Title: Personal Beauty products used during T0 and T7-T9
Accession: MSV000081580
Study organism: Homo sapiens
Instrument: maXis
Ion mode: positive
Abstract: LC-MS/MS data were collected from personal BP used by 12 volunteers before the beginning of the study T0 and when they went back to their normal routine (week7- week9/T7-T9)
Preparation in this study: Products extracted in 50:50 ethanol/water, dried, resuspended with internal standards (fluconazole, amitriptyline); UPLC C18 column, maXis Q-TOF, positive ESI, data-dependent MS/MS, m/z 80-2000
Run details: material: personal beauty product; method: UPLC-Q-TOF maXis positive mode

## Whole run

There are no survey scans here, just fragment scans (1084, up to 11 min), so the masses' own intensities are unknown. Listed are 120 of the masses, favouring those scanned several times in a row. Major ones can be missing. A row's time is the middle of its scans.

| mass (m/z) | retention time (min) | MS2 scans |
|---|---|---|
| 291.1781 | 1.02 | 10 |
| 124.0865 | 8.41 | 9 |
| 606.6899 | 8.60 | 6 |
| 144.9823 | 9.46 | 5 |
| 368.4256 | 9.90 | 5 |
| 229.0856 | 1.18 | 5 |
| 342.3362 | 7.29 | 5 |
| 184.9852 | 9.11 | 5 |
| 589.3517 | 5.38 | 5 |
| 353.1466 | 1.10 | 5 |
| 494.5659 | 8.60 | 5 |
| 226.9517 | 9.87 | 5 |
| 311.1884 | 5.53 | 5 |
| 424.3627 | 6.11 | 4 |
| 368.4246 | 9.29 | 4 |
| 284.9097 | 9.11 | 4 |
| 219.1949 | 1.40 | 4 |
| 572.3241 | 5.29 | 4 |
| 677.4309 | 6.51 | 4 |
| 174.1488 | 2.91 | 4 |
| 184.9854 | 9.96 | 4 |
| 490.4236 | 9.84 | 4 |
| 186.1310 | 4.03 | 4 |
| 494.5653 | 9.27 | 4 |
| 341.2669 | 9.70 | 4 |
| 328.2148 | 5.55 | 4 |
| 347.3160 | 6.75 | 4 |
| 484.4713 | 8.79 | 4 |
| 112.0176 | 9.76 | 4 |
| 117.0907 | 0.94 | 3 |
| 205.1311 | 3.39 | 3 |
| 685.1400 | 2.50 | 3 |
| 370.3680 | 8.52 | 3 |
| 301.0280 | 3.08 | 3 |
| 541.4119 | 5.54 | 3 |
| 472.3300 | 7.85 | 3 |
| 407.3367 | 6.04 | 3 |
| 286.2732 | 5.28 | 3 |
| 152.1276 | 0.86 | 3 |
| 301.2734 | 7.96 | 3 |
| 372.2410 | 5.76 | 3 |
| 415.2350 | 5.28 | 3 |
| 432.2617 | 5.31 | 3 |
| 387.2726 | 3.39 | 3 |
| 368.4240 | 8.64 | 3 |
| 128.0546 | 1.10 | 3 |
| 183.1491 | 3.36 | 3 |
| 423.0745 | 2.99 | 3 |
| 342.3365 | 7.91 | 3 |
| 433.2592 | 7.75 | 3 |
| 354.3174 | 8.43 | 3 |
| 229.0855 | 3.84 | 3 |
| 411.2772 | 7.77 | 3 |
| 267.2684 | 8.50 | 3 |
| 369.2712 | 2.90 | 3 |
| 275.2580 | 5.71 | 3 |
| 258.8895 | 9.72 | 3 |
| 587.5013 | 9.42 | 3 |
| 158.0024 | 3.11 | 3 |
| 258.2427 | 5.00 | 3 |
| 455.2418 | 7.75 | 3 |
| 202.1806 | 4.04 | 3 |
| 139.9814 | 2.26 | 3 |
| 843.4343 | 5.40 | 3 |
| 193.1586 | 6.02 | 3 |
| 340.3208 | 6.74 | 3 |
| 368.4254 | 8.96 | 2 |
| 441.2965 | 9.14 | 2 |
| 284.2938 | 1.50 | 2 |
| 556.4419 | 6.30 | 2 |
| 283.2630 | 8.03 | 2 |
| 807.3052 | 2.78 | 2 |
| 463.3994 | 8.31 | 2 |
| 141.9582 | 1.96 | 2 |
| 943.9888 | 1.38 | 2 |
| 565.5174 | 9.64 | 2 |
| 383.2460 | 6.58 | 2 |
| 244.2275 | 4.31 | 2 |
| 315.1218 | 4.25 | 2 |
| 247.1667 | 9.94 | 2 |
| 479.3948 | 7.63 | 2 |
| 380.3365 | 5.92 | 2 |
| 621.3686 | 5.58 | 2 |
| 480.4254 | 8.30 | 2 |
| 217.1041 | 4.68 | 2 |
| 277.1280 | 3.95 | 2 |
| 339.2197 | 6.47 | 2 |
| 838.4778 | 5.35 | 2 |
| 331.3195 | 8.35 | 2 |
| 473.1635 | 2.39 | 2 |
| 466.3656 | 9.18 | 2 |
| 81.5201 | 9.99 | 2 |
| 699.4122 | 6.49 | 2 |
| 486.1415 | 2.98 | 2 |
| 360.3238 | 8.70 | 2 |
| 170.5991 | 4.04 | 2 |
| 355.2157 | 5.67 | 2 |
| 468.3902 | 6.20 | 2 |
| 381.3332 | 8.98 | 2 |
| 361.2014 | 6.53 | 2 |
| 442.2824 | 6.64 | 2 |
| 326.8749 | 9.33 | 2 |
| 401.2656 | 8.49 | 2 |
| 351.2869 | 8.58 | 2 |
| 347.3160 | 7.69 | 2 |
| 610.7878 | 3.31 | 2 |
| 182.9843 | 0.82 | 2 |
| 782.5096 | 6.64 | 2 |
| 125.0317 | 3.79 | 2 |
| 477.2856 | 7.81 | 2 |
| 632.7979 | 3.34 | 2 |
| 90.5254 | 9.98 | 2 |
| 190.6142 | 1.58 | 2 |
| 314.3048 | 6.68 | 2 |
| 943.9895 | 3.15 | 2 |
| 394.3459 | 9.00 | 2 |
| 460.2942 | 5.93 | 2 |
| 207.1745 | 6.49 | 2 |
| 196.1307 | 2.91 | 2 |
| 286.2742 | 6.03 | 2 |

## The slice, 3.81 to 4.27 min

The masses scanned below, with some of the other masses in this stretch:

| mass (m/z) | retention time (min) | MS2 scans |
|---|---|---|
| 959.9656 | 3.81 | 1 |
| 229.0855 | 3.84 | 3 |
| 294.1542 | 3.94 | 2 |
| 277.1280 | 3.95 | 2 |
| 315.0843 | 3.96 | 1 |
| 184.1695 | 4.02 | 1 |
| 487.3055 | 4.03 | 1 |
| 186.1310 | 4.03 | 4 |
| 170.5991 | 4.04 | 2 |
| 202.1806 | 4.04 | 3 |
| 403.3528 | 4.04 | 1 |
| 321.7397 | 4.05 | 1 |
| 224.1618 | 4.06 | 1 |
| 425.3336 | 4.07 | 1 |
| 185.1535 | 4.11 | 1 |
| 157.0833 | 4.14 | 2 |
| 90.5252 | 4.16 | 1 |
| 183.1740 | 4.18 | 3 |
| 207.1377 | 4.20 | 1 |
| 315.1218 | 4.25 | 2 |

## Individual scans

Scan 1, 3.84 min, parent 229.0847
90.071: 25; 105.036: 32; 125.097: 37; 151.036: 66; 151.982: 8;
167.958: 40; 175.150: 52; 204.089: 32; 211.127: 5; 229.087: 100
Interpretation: Best ion formula, uncertain: C14H13O3+. This scan alone may not settle the call. Much of the strong signal is not assigned to this ion.

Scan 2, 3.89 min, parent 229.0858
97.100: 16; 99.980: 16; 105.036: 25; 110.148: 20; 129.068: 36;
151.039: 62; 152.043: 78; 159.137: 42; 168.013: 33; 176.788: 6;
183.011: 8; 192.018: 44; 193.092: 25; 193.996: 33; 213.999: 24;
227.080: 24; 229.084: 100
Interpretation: Best ion formula, uncertain: C14H13O3+. This scan alone may not settle the call. Much of the strong signal is not assigned to this ion.

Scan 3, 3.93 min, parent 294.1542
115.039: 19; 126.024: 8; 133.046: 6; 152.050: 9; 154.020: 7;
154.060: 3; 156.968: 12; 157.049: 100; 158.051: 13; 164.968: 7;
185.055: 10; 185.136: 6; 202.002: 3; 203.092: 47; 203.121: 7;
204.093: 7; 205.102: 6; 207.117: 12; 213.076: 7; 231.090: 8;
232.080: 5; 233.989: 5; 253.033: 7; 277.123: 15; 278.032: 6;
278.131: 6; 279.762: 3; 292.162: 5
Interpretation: [M+NH4]+ of C12H20O7; a weak lead is Triethyl citrate, CCOC(=O)CC(O)(CC(=O)OCC)C(=O)OCC or something close to it. Another ion of the same compound would help confirm this. Confidence 0.52.

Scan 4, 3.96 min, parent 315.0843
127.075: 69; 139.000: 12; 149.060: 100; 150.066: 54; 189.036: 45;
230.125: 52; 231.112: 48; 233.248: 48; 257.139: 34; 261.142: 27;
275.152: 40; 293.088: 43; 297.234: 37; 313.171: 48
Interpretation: Elutes with scan 3, and together they fit one molecule, C12H20O7, as [M+NH4]+ there and [M+K]+ here. That would make the ion C12H20KO7+.

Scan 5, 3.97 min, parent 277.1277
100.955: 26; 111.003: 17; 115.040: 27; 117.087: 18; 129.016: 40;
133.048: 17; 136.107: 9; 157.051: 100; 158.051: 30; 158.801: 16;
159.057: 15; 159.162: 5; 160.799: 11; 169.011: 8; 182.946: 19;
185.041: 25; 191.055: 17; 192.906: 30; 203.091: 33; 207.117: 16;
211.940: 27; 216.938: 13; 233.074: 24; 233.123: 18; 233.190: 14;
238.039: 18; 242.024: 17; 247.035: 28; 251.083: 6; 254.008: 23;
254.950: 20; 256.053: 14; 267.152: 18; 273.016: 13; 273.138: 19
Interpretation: Comes out with scan 3, and together they fit one molecule, C12H20O7, as [M+NH4]+ there and [M+H]+ here. The ion is then C12H21O7+.

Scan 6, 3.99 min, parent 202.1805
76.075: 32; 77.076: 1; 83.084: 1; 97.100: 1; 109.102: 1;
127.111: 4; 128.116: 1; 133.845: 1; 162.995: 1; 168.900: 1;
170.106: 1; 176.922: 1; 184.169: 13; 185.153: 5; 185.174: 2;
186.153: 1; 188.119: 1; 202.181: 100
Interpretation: C11H24NO2+; most likely C11H23NO2 as [M+H]+. No structure assigned. Confidence 0.98.
Chance of each structure for C11H23NO2 [M+H]+: N-(2-hydroxypropyl)octanamide, CCCCCCCC(=O)NCC(C)O 34%; none of these 66%

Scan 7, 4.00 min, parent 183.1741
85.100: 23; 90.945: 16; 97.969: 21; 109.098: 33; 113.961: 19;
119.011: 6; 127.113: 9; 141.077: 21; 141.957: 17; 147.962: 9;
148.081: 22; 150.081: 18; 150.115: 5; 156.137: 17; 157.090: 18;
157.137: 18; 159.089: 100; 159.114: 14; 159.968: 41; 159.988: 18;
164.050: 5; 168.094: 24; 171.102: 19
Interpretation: Small ions: 127.113 C8H15O+, 85.100 C6H13+.

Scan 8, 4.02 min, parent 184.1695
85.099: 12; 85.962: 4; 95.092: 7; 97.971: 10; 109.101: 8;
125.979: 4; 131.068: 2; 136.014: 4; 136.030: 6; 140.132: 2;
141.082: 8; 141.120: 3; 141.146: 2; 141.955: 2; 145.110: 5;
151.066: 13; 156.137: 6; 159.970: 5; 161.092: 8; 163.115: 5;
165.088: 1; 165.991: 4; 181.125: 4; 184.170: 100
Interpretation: Best ion formula, uncertain: C11H22NO+. This scan alone may not settle the call.

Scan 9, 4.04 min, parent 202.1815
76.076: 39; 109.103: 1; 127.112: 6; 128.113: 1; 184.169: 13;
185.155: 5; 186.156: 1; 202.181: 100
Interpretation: C11H24NO2+; most likely C11H23NO2 as [M+H]+. No structure assigned. Confidence 0.99.
Chance of each structure for C11H23NO2 [M+H]+: N-(2-hydroxypropyl)octanamide, CCCCCCCC(=O)NCC(C)O 34%; none of these 66%

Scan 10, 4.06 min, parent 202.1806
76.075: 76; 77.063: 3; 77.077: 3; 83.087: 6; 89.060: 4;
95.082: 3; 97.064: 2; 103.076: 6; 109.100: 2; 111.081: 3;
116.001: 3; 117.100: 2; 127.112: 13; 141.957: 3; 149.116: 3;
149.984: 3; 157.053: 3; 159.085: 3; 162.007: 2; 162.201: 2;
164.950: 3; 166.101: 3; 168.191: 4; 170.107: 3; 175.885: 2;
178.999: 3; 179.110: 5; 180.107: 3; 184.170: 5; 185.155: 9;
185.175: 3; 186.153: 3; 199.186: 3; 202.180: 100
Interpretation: Best ion formula, uncertain: C11H24NO2+. This scan alone may not settle the call. Confidence 0.83.
Chance of each structure for C11H20O2 [M+NH4]+: delta-Undecalactone, CCCCCCC1CCCC(=O)O1 11%; gamma-Undecalactone, CCCCCCCC1CCC(=O)O1 4%; CCCCCCC1(C)CCC(=O)O1 4%; none of these 81%

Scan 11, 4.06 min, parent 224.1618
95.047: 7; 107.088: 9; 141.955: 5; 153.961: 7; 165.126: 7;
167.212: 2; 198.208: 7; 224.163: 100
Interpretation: Comes out with scan 6, and the two masses fit one molecule, C11H23NO2, as [M+H]+ there and [M+Na]+ here. So this ion is probably C11H23NNaO2+.

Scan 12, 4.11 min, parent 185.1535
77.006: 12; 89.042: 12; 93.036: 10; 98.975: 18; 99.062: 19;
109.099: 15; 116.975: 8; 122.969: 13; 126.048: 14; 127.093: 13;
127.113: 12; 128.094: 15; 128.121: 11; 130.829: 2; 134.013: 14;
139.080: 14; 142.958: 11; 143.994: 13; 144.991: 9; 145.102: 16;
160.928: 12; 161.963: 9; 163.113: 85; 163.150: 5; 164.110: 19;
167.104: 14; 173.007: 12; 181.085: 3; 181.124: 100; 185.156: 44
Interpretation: Appears at about the same time as scan 6, and the two masses fit one molecule, C11H23NO2, as [M+H]+ there and [M+H-NH3]+ here. The ion is then C11H21O2+.

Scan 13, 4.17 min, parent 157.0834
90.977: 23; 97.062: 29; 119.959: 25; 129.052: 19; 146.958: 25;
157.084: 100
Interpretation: Best ion formula, uncertain: C6H14NaO3+. Another ion of the same compound would help confirm this.

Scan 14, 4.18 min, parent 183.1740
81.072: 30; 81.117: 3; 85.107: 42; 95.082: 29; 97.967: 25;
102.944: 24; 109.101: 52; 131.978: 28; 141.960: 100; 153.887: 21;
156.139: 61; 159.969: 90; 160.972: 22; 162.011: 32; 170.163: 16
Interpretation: Best ion formula, uncertain: C12H23O+. This spectrum alone may not be enough to confirm it. Much of the strong signal is not assigned to this ion.

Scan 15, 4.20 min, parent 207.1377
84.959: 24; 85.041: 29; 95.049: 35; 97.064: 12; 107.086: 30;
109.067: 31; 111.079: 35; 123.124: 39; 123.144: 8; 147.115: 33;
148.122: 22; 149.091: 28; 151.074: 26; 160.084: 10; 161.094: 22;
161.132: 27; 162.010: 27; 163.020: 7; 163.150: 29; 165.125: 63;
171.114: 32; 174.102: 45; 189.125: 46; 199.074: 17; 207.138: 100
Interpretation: C13H19O2+; most likely C13H18O2 as [M+H]+. No structure assigned.

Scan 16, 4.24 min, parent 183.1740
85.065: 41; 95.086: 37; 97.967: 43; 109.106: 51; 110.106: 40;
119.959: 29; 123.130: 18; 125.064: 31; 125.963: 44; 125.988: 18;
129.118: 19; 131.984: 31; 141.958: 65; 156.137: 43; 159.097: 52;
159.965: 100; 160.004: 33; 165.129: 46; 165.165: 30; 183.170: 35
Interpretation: Small ions: 165.165 C12H21+, 95.086 C7H11+.

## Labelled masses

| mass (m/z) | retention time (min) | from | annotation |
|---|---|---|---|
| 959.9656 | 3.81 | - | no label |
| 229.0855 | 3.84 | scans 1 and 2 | tentatively C14H13O3+ (the spectrum may be mixed) |
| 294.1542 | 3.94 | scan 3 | tentatively Triethyl citrate or an isomer, C12H20O7 [M+NH4]+, usually a lab contaminant |
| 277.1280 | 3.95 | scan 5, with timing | probably [M+H]+ of the molecule that gives 294.1542 (tentatively Triethyl citrate or an isomer), usually a lab contaminant |
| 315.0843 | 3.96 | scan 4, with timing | probably [M+K]+ of the molecule that gives 294.1542 (tentatively Triethyl citrate or an isomer), usually a lab contaminant |
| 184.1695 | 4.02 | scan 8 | tentatively C11H22NO+ |
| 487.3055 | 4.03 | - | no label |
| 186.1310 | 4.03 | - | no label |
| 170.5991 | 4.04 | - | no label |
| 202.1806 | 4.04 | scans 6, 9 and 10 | probably C11H23NO2 [M+H]+ |
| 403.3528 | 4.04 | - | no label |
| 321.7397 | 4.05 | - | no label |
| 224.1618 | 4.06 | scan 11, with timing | probably [M+Na]+ of the molecule that gives 202.1806 (C11H23NO2) |
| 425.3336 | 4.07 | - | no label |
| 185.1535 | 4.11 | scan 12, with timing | probably [M+H-NH3]+ of the molecule that gives 202.1806 (C11H23NO2) |
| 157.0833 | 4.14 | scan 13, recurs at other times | tentatively C6H14NaO3+ (perhaps background, or a peak's tail) |
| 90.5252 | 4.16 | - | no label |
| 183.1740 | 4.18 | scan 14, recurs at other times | tentatively C12H23O+ (the spectrum may be mixed) (perhaps background, or a peak's tail) |
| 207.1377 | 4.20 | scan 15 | probably C13H18O2 [M+H]+ |
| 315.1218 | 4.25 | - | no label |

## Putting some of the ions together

- At 3.94 min, 3 masses probably come from one molecule, tentatively Triethyl citrate or an isomer (C12H20O7), usually a lab contaminant: 294.1542 [M+NH4]+, 277.1280 [M+H]+ and 315.0843 [M+K]+.
- At 4.04 min, 3 masses probably come from one molecule, C11H23NO2: 202.1806 [M+H]+, 224.1618 [M+Na]+ and 185.1535 [M+H-NH3]+.